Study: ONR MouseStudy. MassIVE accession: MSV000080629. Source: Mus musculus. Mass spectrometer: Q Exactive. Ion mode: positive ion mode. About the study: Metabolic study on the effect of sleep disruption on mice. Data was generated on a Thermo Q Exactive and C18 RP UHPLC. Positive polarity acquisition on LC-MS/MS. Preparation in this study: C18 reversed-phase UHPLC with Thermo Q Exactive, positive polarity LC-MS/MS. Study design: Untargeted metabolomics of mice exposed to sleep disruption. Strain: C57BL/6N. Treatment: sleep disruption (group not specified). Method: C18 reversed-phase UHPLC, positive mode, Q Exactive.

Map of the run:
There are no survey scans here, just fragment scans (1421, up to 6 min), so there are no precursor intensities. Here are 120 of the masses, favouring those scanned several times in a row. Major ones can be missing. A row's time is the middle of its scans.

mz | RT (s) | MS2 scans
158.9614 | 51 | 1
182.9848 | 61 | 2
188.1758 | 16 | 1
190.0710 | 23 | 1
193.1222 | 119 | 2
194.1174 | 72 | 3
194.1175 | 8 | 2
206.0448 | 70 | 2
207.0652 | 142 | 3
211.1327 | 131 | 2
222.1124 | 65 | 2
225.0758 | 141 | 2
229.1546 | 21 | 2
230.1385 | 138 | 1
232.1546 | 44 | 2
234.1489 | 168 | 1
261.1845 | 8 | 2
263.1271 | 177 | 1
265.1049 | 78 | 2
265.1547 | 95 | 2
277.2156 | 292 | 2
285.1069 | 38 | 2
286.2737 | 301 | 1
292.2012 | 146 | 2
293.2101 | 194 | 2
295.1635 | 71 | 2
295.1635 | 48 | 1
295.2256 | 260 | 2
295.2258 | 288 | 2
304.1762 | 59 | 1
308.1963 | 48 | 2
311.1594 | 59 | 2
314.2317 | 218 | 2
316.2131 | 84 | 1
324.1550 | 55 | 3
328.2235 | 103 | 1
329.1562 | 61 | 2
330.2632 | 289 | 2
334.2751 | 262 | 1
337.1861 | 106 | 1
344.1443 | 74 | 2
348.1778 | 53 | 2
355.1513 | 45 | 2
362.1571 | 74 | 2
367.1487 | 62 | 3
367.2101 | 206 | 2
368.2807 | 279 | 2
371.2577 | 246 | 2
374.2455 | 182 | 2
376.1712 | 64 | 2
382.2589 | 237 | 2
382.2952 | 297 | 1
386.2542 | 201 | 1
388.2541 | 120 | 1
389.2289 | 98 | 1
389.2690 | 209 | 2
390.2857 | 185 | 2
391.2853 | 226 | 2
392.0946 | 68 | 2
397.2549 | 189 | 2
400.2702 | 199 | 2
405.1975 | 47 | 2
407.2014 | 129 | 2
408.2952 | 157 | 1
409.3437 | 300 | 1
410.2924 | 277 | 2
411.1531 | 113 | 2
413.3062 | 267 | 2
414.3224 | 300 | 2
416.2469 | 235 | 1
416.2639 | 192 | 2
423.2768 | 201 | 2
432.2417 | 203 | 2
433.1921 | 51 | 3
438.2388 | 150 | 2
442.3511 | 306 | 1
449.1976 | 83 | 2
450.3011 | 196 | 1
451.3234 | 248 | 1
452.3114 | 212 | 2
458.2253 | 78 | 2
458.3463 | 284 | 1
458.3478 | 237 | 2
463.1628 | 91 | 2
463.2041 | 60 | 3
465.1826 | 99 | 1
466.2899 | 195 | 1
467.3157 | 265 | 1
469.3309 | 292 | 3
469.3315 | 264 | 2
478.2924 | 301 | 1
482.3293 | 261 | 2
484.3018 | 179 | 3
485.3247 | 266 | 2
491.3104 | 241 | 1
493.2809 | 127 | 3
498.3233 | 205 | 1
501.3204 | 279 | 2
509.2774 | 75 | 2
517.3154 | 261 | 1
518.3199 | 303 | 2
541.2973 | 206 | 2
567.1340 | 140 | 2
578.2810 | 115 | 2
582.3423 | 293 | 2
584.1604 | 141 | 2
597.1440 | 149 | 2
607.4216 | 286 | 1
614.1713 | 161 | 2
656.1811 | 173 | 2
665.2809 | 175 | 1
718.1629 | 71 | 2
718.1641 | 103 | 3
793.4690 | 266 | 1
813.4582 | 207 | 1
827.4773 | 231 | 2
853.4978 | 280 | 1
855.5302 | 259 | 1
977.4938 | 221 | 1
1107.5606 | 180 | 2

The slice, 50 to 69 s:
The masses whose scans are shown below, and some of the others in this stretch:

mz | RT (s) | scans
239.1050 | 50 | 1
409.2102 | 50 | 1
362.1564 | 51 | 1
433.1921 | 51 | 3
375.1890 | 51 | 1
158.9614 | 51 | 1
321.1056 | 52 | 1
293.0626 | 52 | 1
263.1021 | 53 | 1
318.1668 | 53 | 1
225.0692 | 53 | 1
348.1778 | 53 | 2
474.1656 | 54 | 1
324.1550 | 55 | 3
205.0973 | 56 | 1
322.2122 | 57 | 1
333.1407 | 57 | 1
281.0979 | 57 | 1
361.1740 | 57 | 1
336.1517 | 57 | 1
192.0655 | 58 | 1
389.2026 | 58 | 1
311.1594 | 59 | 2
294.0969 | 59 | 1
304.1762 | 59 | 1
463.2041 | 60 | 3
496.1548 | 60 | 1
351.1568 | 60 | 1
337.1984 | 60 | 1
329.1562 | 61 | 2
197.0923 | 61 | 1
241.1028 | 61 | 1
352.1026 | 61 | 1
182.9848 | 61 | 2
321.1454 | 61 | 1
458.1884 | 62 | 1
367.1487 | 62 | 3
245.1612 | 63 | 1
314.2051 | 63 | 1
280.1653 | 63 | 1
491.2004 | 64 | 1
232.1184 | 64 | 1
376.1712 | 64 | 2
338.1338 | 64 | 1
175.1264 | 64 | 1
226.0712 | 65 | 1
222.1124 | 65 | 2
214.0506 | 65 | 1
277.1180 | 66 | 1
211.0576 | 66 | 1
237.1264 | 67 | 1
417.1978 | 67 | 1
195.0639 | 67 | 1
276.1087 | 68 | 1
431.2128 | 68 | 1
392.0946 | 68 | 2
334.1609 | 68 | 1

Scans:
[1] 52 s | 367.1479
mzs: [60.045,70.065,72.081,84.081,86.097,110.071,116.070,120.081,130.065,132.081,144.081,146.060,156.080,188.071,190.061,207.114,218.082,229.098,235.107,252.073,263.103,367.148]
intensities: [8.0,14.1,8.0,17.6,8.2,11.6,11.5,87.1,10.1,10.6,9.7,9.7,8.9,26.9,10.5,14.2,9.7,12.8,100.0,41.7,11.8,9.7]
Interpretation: Ion C17H23N2O7+, likely [M+H]+ of C17H22N2O7; structure open. Confidence 0.95.
Fragment ions:
60.045 C2H6NO+
70.065 C4H8N+
72.081 C4H10N+
84.081 C5H10N+
86.097 C5H12N+
116.070 C5H10NO2+
120.081 C8H10N+
130.065 C9H8N+
132.081 C9H10N+
144.081 C10H10N+
146.060 C9H8NO+
156.080 C11H10N+
188.071 C11H10NO2+ (C6H13NO5 lost)
207.114 C11H15N2O2+ (C6H8O5 lost)
218.082 C12H12NO3+ (C5H11NO4 lost)
229.098 C13H13N2O2+ (C4H10O5 lost)
235.107 C12H15N2O3+ (C5H8O4 lost)
252.073 C11H12N2O5+•
263.103 C13H15N2O4+ (C4H8O3 lost)
367.148 C17H23N2O7+ (precursor)

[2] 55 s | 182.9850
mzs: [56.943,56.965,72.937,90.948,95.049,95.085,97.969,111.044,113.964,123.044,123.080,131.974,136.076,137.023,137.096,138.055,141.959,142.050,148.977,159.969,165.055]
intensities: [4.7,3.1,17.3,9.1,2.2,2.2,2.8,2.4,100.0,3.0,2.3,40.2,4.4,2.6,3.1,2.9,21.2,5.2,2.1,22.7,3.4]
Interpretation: Reads as inorganic or metal-containing ion. Confidence 0.80.

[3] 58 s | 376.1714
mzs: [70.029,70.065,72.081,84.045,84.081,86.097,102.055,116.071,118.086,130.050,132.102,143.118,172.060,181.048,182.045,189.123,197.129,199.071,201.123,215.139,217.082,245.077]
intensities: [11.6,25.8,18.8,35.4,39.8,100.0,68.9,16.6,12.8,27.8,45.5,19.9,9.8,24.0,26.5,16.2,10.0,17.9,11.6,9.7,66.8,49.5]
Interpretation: Ion C15H26N3O8+, likely [M+H]+ of C15H25N3O8; structure open. Confidence 0.96.
Fragment ions:
70.029 C3H4NO+
70.065 C4H8N+
72.081 C4H10N+
84.045 C4H6NO+
84.081 C5H10N+
86.097 C5H12N+
102.055 C4H8NO2+
116.071 C5H10NO2+
118.086 C5H12NO2+
130.050 C5H8NO3+
132.102 C6H14NO2+
143.118 C7H15N2O+
172.060 C7H10NO4+
181.048 C7H7N3O3+•
182.045 C8H8NO4+ (C7H18N2O4 lost)
189.123 C8H17N2O3+ (C7H9NO5 lost)
197.129 C10H17N2O2+ (C5H9NO6 lost)
199.071 C8H11N2O4+ (C7H15NO4 lost)
201.123 C9H17N2O3+ (C6H9NO5 lost)
215.139 C10H19N2O3+ (C5H7NO5 lost)
217.082 C8H13N2O5+ (C7H13NO3 lost)
245.077 C9H13N2O6+ (C6H13NO2 lost)
Ranked candidates for C15H25N3O8 [M+H]+:
Asp-Glu-Ile, CCC(C)C(NC(=O)C(CCC(=O)O)NC(=O)C(N)CC(=O)O)C(=O)O, p=9%
Asp-Glu-Leu, CC(C)CC(NC(=O)C(CCC(=O)O)NC(=O)C(N)CC(=O)O)C(=O)O, p=8%
not listed, p=83%

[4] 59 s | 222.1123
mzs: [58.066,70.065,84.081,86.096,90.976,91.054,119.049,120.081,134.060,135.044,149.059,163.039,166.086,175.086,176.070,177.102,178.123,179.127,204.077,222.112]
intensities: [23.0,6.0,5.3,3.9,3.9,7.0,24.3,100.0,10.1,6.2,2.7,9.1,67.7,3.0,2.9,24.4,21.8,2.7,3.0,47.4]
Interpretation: [M+H]+ of C12H15NO3; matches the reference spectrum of c1ccc(CC(NC(=O)CC)C(=O)O)cc1.
Fragment ions:
58.066 C3H8N+ (C9H8O3 lost)
70.065 C4H8N+ (C8H8O3 lost)
84.081 C5H10N+ (C7H6O3 lost)
86.096 C5H12N+ (C7H4O3 lost)
91.054 C7H7+ benzyl/tropylium
119.049 C8H7O+ (C4H9NO2 lost)
120.081 C8H10N+ phenylalanine immonium
134.060 C8H8NO+ (C4H8O2 lost)
135.044 C8H7O2+ (C4H9NO lost)
149.059 C9H9O2+ (piece *C(Cc1ccccc1)C(=O)O)
163.039 C9H7O3+ (C3H9N lost)
166.086 C9H12NO2+ (piece *NC(Cc1ccccc1)C(=O)O)
176.070 C10H10NO2+ (C2H6O lost)
178.123 C11H16NO+ (CO2 lost)
222.112 C12H16NO3+ (precursor)

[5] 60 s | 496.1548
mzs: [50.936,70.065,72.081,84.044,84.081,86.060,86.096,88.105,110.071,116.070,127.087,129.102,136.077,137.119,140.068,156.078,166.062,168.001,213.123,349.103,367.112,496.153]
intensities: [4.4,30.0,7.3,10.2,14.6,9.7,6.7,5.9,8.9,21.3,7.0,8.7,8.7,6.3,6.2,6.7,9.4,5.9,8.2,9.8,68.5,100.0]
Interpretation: Ion formula probably C20H23N7NaO7+. Confidence 0.52.
Fragment ions:
70.065 C4H8N+
72.081 C4H10N+
84.044 C4H6NO+
84.081 C5H10N+
86.060 C4H8NO+
86.096 C5H12N+
110.071 C5H8N3+
116.070 C5H10NO2+
127.087 C6H11N2O+
129.102 C6H13N2O+
136.077 C8H10NO+
156.078 C9H11NNa+
168.001 C3H3N3NaO4+
213.123 C10H17N2O3+
367.112 C15H16N6NaO4+ (C5H7NO3 lost)
496.153 C20H23N7NaO7+ (precursor)

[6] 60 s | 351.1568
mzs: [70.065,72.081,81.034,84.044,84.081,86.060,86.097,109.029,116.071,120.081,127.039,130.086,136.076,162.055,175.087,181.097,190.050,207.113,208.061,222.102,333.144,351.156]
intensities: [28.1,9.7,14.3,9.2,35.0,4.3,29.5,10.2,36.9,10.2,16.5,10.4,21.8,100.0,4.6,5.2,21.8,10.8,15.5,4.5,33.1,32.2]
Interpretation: Low-mass fragments fit 136.076 C8H10NO+, 127.039 C6H7O3+, 120.081 C8H10N+, 116.071 C5H10NO2+, 109.029 C6H5O2+, 86.097 C5H12N+, 84.081 C5H10N+, 84.044 C4H6NO+, 81.034 C5H5O+, 72.081 C4H10N+, 70.065 C4H8N+. Candidate ion formulas, none certain: C17H23N2O6+ 0.27. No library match.

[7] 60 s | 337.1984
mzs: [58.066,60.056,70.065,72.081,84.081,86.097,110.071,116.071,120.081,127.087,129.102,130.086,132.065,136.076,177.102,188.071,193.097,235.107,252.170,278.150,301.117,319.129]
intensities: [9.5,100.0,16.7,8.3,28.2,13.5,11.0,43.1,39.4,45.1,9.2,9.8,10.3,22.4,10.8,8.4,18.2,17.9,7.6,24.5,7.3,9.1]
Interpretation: Low-mass fragments fit 132.065 C5H10NO3+, 120.081 C8H10N+, 116.071 C5H10NO2+, 86.097 C5H12N+, 84.081 C5H10N+, 72.081 C4H10N+, 70.065 C4H8N+, 58.066 C3H8N+. No confident formula. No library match.

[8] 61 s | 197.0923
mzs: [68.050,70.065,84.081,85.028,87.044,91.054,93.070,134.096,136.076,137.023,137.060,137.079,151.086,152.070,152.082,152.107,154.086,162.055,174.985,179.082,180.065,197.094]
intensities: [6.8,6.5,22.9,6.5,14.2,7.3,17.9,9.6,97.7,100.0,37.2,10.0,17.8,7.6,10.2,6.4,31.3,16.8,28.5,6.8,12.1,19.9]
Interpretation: Ion C9H13N2O3+, likely [M+H]+ of C9H12N2O3; structure open. Confidence 0.83.
Fragment ions:
68.050 C4H6N+ (C5H7NO3 lost)
70.065 C4H8N+ (C5H5NO3 lost)
84.081 C5H10N+ (C4H3NO3 lost)
85.028 C4H5O2+ (C5H8N2O lost)
87.044 C4H7O2+ (C5H6N2O lost)
91.054 C7H7+ (C2H6N2O3 lost)
93.070 C7H9+ (C2H4N2O3 lost)
136.076 C8H10NO+ (CH3NO2 lost)
137.023 C7H5O3+ (C2H8N2 lost)
137.060 C8H9O2+ (CH4N2O lost)
151.086 C8H11N2O+ (CH2O2 lost)
152.070 C8H10NO2+ (CH3NO lost)
154.086 C8H12NO2+ (HNCO lost)
162.055 C9H8NO2+ (H2O + NH3 lost)
179.082 C9H11N2O2+ (H2O lost)
180.065 C9H10NO3+ (NH3 lost)
197.094 C9H13N2O3+ (precursor)

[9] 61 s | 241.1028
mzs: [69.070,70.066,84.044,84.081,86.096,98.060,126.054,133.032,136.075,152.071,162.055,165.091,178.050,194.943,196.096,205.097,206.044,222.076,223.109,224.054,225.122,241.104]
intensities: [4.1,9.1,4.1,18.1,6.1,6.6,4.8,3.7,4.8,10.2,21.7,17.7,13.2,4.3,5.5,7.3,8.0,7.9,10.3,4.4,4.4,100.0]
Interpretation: Low-mass fragments fit 70.066 C4H8N+. No confident formula. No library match.

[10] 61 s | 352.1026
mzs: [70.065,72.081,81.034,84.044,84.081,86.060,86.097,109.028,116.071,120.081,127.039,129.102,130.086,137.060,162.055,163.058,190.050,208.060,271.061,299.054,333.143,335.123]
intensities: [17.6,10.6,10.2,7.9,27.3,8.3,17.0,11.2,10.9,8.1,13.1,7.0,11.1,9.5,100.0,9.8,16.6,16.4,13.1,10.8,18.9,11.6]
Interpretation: Ion formula C16H18NO8+; adduct and structure open. Confidence 0.99.
Fragment ions:
70.065 C4H8N+
72.081 C4H10N+
81.034 C5H5O+
84.044 C4H6NO+
84.081 C5H10N+
86.060 C4H8NO+
86.097 C5H12N+
109.028 C6H5O2+
116.071 C5H10NO2+
120.081 C8H10N+
127.039 C6H7O3+
130.086 C6H12NO2+
137.060 C8H9O2+
162.055 C9H8NO2+ (C7H10O6 lost)
190.050 C10H8NO3+ (C6H10O5 lost)
208.060 C10H10NO4+ (C6H8O4 lost)
271.061 C15H11O5+
299.054 C16H11O6+ (2 H2O + NH3 lost)

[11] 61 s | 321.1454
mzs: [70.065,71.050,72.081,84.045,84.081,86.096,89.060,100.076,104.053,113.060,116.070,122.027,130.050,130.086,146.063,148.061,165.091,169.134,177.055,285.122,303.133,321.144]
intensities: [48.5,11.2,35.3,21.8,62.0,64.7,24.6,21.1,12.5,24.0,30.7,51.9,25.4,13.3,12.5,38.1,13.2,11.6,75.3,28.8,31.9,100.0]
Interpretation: Ion formula probably C16H21N2O5+. The call may need more than this one scan. Confidence 0.54.
Fragment ions:
70.065 C4H8N+
71.050 C4H7O+
72.081 C4H10N+
84.045 C4H6NO+
84.081 C5H10N+
86.096 C5H12N+
89.060 C4H9O2+
100.076 C5H10NO+
113.060 C6H9O2+
116.070 C5H10NO2+
130.050 C5H8NO3+ (C11H13NO2 lost)
130.086 C6H12NO2+ (C10H9NO3 lost)
148.061 C5H10NO4+ (C11H11NO lost)
165.091 C10H13O2+ (C6H8N2O3 lost)
169.134 C9H17N2O+ (C7H4O4 lost)
177.055 C10H9O3+ (C6H12N2O2 lost)
285.122 C16H17N2O3+ (2 H2O lost)
303.133 C16H19N2O4+ (H2O lost)
321.144 C16H21N2O5+ (precursor)

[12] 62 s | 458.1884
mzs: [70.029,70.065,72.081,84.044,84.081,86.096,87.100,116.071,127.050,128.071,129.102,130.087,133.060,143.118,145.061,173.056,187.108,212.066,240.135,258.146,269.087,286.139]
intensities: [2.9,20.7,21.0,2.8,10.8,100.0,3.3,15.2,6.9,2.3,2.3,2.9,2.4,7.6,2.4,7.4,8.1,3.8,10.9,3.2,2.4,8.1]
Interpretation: Low-mass fragments fit 127.050 C5H7N2O2+, 116.071 C5H10NO2+, 86.096 C5H12N+, 84.081 C5H10N+, 72.081 C4H10N+, 70.065 C4H8N+. No confident formula. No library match.

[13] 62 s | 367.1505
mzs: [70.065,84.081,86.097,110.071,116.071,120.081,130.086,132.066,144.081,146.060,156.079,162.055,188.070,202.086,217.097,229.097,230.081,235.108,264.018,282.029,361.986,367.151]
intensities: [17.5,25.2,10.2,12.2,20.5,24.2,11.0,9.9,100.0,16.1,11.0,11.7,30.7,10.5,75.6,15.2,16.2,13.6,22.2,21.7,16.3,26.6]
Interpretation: [M+H]+ of C17H22N2O7; a weak lead is 1-beta-D-Glucopyranosyl-L-tryptophan, NC(Cc1cn(C2OC(CO)C(O)C(O)C2O)c2ccccc12)C(=O)O or something close to it. Confidence 0.66.
Fragment ions:
70.065 C4H8N+
84.081 C5H10N+
86.097 C5H12N+
116.071 C5H10NO2+
120.081 C8H10N+
130.086 C6H12NO2+
132.066 C5H10NO3+
144.081 C10H10N+
146.060 C9H8NO+
162.055 C9H8NO2+
188.070 C11H10NO2+ (C6H13NO5 lost)
202.086 C12H12NO2+ (C5H11NO5 lost)
217.097 C12H13N2O2+ (C5H10O5 lost)
229.097 C13H13N2O2+ (C4H10O5 lost)
230.081 C13H12NO3+ (C4H11NO4 lost)
235.108 C12H15N2O3+ (C5H8O4 lost)
367.151 C17H23N2O7+ (precursor)
Ranked candidates for C17H22N2O7 [M+H]+:
1-beta-D-Glucopyranosyl-L-tryptophan, NC(Cc1cn(C2OC(CO)C(O)C(O)C2O)c2ccccc12)C(=O)O, p=19%
Tryptophan 2-C-mannoside, NC(Cc1c(C2OC(CO)C(O)C(O)C2O)[nH]c2ccccc12)C(=O)O, p=7%
not listed, p=74%

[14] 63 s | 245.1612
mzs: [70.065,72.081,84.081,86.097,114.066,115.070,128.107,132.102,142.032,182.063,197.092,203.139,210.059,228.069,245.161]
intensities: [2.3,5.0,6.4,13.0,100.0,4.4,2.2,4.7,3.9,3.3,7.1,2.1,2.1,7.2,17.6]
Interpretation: Ion C10H21N4O3+, likely [M+H]+ of C10H20N4O3; structure open. Confidence 0.99. Likely class: Carboxylic acids and derivatives.
Fragment ions:
72.081 C4H10N+ (C6H11N3O3 lost)
84.081 C5H10N+ (C5H11N3O3 lost)
86.097 C5H12N+ (C5H9N3O3 lost)
114.066 C4H8N3O+ (C6H13NO2 lost)
132.102 C6H14NO2+ (C4H7N3O lost)
245.161 C10H21N4O3+ (precursor)
Ranked candidates for C10H20N4O3 [M+H]+:
CCC(C)C(NC(=O)CN(C)C(=N)N)C(=O)O, p=16%
CC(C)CC(NC(=O)CN(C)C(=N)N)C(=O)O, p=11%
not listed, p=73%

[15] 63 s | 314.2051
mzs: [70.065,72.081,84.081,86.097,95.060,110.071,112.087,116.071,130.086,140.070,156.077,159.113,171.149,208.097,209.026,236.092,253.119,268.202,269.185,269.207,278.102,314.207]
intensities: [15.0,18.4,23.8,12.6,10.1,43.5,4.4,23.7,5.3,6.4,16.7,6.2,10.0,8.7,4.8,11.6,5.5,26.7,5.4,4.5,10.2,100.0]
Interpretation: Ion formula C15H28N3O4+; adduct and structure open. Confidence 1.00.
Fragment ions:
70.065 C4H8N+
72.081 C4H10N+
84.081 C5H10N+
86.097 C5H12N+
95.060 C5H7N2+
110.071 C5H8N3+
112.087 C5H10N3+
116.071 C5H10NO2+ (C10H18N2O2 lost)
130.086 C6H12NO2+ (C9H16N2O2 lost)
140.070 C7H10NO2+ (C8H18N2O2 lost)
156.077 C6H10N3O2+ (C9H18O2 lost)
159.113 C7H15N2O2+ (C8H13NO2 lost)
171.149 C9H19N2O+ (C6H9NO3 lost)
268.202 C14H26N3O2+ (CH2O2 lost)
269.185 C14H25N2O3+ (CH3NO lost)
314.207 C15H28N3O4+ (precursor)

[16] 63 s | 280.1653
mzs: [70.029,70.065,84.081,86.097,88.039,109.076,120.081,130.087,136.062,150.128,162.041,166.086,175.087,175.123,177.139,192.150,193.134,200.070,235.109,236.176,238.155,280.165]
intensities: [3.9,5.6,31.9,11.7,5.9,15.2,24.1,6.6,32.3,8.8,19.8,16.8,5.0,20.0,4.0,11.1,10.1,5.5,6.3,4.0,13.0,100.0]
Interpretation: Ion formula C14H22N3O3+; adduct and structure open. Confidence 0.98. Likely class: Carboxylic acids and derivatives.
Fragment ions:
70.029 C3H4NO+
70.065 C4H8N+
84.081 C5H10N+ (C9H12N2O3 lost)
86.097 C5H12N+ (C9H10N2O3 lost)
88.039 C3H6NO2+ (C11H16N2O lost)
109.076 C6H9N2+ (C8H13NO3 lost)
120.081 C8H10N+ (C6H12N2O3 lost)
130.087 C6H12NO2+ (C8H10N2O lost)
150.128 C10H16N+ (C4H6N2O3 lost)
162.041 C8H6N2O2+•
166.086 C9H12NO2+ (C5H10N2O lost)
175.087 C10H11N2O+ (C4H11NO2 lost)
175.123 C11H15N2+ (C3H7NO3 lost)
177.139 C11H17N2+ (C3H5NO3 lost)
192.150 C11H18N3+ (C3H4O3 lost)
193.134 C11H17N2O+ (C3H5NO2 lost)
236.176 C13H22N3O+ (CO2 lost)
238.155 C12H20N3O2+ (C2H2O lost)
280.165 C14H22N3O3+ (precursor)

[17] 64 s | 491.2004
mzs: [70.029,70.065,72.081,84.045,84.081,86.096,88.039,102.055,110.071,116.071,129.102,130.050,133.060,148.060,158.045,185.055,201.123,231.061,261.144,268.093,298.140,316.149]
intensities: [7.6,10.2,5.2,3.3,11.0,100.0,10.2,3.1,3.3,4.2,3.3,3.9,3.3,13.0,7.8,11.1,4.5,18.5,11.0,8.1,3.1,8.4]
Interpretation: Ion C19H31N4O11+, likely [M+H]+ of C19H30N4O11; structure open. This scan alone may not settle the call. Confidence 0.77.
Fragment ions:
70.029 C3H4NO+
70.065 C4H8N+
72.081 C4H10N+
84.081 C5H10N+
86.096 C5H12N+
88.039 C3H6NO2+
116.071 C5H10NO2+
148.060 C5H10NO4+
158.045 C6H8NO4+
185.055 C7H9N2O4+
201.123 C9H17N2O3+
231.061 C8H11N2O6+
261.144 C11H21N2O5+
268.093 C11H14N3O5+
316.149 C13H22N3O6+ (C6H9NO5 lost)

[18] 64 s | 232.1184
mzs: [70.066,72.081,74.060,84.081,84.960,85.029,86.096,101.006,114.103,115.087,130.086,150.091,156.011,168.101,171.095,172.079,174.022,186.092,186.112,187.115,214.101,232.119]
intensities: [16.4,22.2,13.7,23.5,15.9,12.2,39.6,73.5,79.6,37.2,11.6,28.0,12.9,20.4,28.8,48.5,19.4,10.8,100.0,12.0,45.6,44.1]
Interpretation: Ion C10H18NO5+, likely [M+H]+ of C10H17NO5; structure open.

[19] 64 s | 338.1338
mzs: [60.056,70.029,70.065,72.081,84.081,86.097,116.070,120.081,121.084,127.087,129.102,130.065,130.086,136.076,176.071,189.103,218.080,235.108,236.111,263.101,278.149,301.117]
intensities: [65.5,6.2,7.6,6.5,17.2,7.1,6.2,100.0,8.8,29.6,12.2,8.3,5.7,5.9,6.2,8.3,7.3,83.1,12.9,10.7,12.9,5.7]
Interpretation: Ion C15H20N3O6+, likely [M+H]+ of C15H19N3O6; structure open. Confidence 0.93.
Fragment ions:
70.029 C3H4NO+
70.065 C4H8N+
72.081 C4H10N+
84.081 C5H10N+
86.097 C5H12N+
116.070 C5H10NO2+
120.081 C8H10N+
127.087 C6H11N2O+
129.102 C6H13N2O+
130.065 C9H8N+
130.086 C6H12NO2+
136.076 C8H10NO+
176.071 C10H10NO2+ (C5H10N2O4 lost)
189.103 C11H13N2O+ (C4H7NO5 lost)
218.080 C12H12NO3+ (C3H8N2O3 lost)
235.108 C12H15N2O3+ (C3H5NO3 lost)
Ranked candidates for C15H19N3O6 [M+H]+:
Asp-Phe-Gly, NC(CC(=O)O)C(=O)NC(Cc1ccccc1)C(=O)NCC(=O)O, p=47%
NC(CC(=O)NC(Cc1ccccc1)C(=O)NCC(=O)O)C(=O)O (in silico), p=3%
not listed, p=50%

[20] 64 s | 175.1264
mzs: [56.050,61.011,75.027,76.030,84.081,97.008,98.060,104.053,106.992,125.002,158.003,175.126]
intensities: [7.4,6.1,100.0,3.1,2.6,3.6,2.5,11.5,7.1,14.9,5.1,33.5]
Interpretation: Ion C8H19N2S+, likely [M+H]+ of C8H18N2S; structure open. Confidence 0.71.
Fragment ions:
56.050 C3H6N+ (C5H13NS lost)
61.011 C2H5S+ (C6H14N2 lost)
75.027 C3H7S+ (C5H12N2 lost)
104.053 C4H10NS+ (C4H9N lost)
175.126 C8H19N2S+ (precursor)
Ranked candidates for C8H18N2S [M+H]+:
N-(2-methylsulfanylethyl)piperidin-4-amine, CSCCNC1CCNCC1, p=39%
not listed, p=61%

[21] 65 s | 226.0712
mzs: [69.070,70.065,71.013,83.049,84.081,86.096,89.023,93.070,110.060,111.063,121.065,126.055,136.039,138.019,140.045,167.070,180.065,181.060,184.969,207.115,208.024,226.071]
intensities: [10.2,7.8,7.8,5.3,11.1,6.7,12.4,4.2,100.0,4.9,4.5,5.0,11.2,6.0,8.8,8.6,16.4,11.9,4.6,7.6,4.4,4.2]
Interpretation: Ion C10H12NO5+, likely [M+H]+ of C10H11NO5; structure open. Confidence 0.99.
Fragment ions:
69.070 C5H9+ (C5H3NO5 lost)
70.065 C4H8N+ (C6H4O5 lost)
71.013 C3H3O2+ (C7H9NO3 lost)
83.049 C5H7O+ (C5H5NO4 lost)
89.023 C3H5O3+ (C7H7NO2 lost)
93.070 C7H9+ (C3H3NO5 lost)
110.060 C6H8NO+ (C4H4O4 lost)
121.065 C8H9O+ (C2H3NO4 lost)
126.055 C6H8NO2+ (C4H4O3 lost)
136.039 C7H6NO2+ (C3H6O3 lost)
138.019 C6H4NO3+ (C4H8O2 lost)
167.070 C9H11O3+ (CHNO2 lost)
180.065 C9H10NO3+ (CH2O2 lost)
226.071 C10H12NO5+ (precursor)

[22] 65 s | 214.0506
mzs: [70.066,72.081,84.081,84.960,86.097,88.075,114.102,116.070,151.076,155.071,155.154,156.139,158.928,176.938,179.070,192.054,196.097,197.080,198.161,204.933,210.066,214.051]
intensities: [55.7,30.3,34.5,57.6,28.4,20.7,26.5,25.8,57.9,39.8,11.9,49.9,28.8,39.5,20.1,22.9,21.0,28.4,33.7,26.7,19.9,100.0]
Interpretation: Ion formula C7H13NNaO3S+; adduct and structure open. Another ion of the same compound would help confirm this. Much of the strong signal is not assigned to this ion.

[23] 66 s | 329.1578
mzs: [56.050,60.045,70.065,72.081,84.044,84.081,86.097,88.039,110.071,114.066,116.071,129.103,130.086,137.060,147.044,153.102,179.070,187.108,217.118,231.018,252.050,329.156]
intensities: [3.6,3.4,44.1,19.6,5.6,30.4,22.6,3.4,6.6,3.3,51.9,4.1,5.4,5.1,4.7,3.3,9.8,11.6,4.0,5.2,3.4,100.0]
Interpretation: Low-mass fragments fit 129.103 C6H13N2O+, 116.071 C5H10NO2+, 88.039 C3H6NO2+, 86.097 C5H12N+, 84.081 C5H10N+, 84.044 C4H6NO+, 72.081 C4H10N+, 70.065 C4H8N+, 60.045 C2H6NO+, 56.050 C3H6N+. No confident formula. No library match.

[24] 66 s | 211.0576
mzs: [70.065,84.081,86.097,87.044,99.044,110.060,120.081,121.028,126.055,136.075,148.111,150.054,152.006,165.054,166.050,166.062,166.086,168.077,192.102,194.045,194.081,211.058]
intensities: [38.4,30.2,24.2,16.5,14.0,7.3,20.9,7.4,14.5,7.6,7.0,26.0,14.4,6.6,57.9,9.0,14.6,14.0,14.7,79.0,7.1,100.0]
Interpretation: Low-mass fragments fit 87.044 C4H7O2+. No confident formula. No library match.

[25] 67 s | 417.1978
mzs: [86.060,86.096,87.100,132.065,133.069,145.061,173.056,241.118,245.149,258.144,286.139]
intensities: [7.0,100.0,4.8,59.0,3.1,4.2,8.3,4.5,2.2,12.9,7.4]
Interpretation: Ion C17H29N4O8+, likely [M+H]+ of C17H28N4O8; structure open. Confidence 1.00. Likely class: Carboxylic acids and derivatives.
Fragment ions:
86.060 C4H8NO+
86.096 C5H12N+
132.065 C5H10NO3+
145.061 C5H9N2O3+
173.056 C6H9N2O4+
241.118 C11H17N2O4+ (C6H12N2O4 lost)
258.144 C11H20N3O4+ (C6H9NO4 lost)
286.139 C12H20N3O5+ (C5H9NO3 lost)
Ranked candidates for C17H28N4O8 [M+H]+:
CCC(C)C(NC(=O)C(CC(=O)O)NC(=O)CN)C(=O)N1CC(O)CC1C(=O)O (in silico), p=7%
CC(C)CC(NC(=O)CNC(=O)C(N)CC(=O)O)C(=O)N1CC(O)CC1C(=O)O (in silico), p=7%
CCC(C)C(NC(=O)CNC(=O)C(N)CC(=O)O)C(=O)N1CC(O)CC1C(=O)O (in silico), p=4%
not listed, p=82%

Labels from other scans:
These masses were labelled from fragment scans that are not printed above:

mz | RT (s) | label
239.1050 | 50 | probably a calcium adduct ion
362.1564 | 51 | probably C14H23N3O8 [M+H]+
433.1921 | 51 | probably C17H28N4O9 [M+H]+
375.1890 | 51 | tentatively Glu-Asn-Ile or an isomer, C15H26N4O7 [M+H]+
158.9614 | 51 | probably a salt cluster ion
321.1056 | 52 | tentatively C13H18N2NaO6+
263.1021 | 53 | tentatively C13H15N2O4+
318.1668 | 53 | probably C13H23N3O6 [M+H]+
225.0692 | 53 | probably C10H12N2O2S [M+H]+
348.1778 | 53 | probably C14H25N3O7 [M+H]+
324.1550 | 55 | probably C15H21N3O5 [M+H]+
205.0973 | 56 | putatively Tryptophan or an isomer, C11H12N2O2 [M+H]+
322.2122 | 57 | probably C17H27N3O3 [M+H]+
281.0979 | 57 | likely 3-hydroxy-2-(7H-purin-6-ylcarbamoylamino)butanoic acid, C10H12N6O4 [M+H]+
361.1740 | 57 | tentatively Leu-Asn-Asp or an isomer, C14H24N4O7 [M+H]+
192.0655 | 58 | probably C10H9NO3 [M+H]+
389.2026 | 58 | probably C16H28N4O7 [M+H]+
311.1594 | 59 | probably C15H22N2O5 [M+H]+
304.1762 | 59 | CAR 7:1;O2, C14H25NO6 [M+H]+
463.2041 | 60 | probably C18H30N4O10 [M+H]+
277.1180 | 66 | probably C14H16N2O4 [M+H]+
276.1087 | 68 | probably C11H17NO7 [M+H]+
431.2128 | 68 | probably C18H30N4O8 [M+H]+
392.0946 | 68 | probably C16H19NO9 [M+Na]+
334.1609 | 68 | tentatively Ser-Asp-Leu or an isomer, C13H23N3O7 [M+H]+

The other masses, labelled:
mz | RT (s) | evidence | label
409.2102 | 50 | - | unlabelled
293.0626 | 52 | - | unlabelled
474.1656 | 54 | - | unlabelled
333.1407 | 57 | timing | probably [M+Na]+ of the molecule that gives 311.1594 (C15H22N2O5)
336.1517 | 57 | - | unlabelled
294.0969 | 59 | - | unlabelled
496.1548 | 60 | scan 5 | tentatively C20H23N7NaO7+
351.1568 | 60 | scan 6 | unlabelled
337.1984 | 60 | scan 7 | unlabelled
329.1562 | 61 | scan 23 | unlabelled
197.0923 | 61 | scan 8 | probably C9H12N2O3 [M+H]+
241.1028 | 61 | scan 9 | unlabelled
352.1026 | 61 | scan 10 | C16H18NO8+
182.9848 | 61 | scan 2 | probably an inorganic or metal-containing ion
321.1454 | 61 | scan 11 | tentatively C16H21N2O5+
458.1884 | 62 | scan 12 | unlabelled
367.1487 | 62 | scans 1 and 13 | tentatively 1-beta-D-Glucopyranosyl-L-tryptophan or an isomer, C17H22N2O7 [M+H]+
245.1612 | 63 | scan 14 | probably C10H20N4O3 [M+H]+
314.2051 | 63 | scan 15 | C15H28N3O4+
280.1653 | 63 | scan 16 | C14H22N3O3+
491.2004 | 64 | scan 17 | probably C19H30N4O11 [M+H]+
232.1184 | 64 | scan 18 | probably C10H17NO5 [M+H]+
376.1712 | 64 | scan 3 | probably C15H25N3O8 [M+H]+
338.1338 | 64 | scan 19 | probably C15H19N3O6 [M+H]+
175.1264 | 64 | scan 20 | probably C8H18N2S [M+H]+
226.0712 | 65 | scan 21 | probably C10H11NO5 [M+H]+
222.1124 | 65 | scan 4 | putatively CCC(=O)NC(Cc1ccccc1)C(=O)O, C12H15NO3 [M+H]+
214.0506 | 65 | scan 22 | probably C7H13NNaO3S+ (the spectrum may be mixed)
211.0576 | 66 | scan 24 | unlabelled
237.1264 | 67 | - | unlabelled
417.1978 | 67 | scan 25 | probably C17H28N4O8 [M+H]+
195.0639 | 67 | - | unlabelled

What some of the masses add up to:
- At 59 s, 2 masses probably come from one molecule, C15H22N2O5: 311.1594 [M+H]+ and 333.1407 [M+Na]+.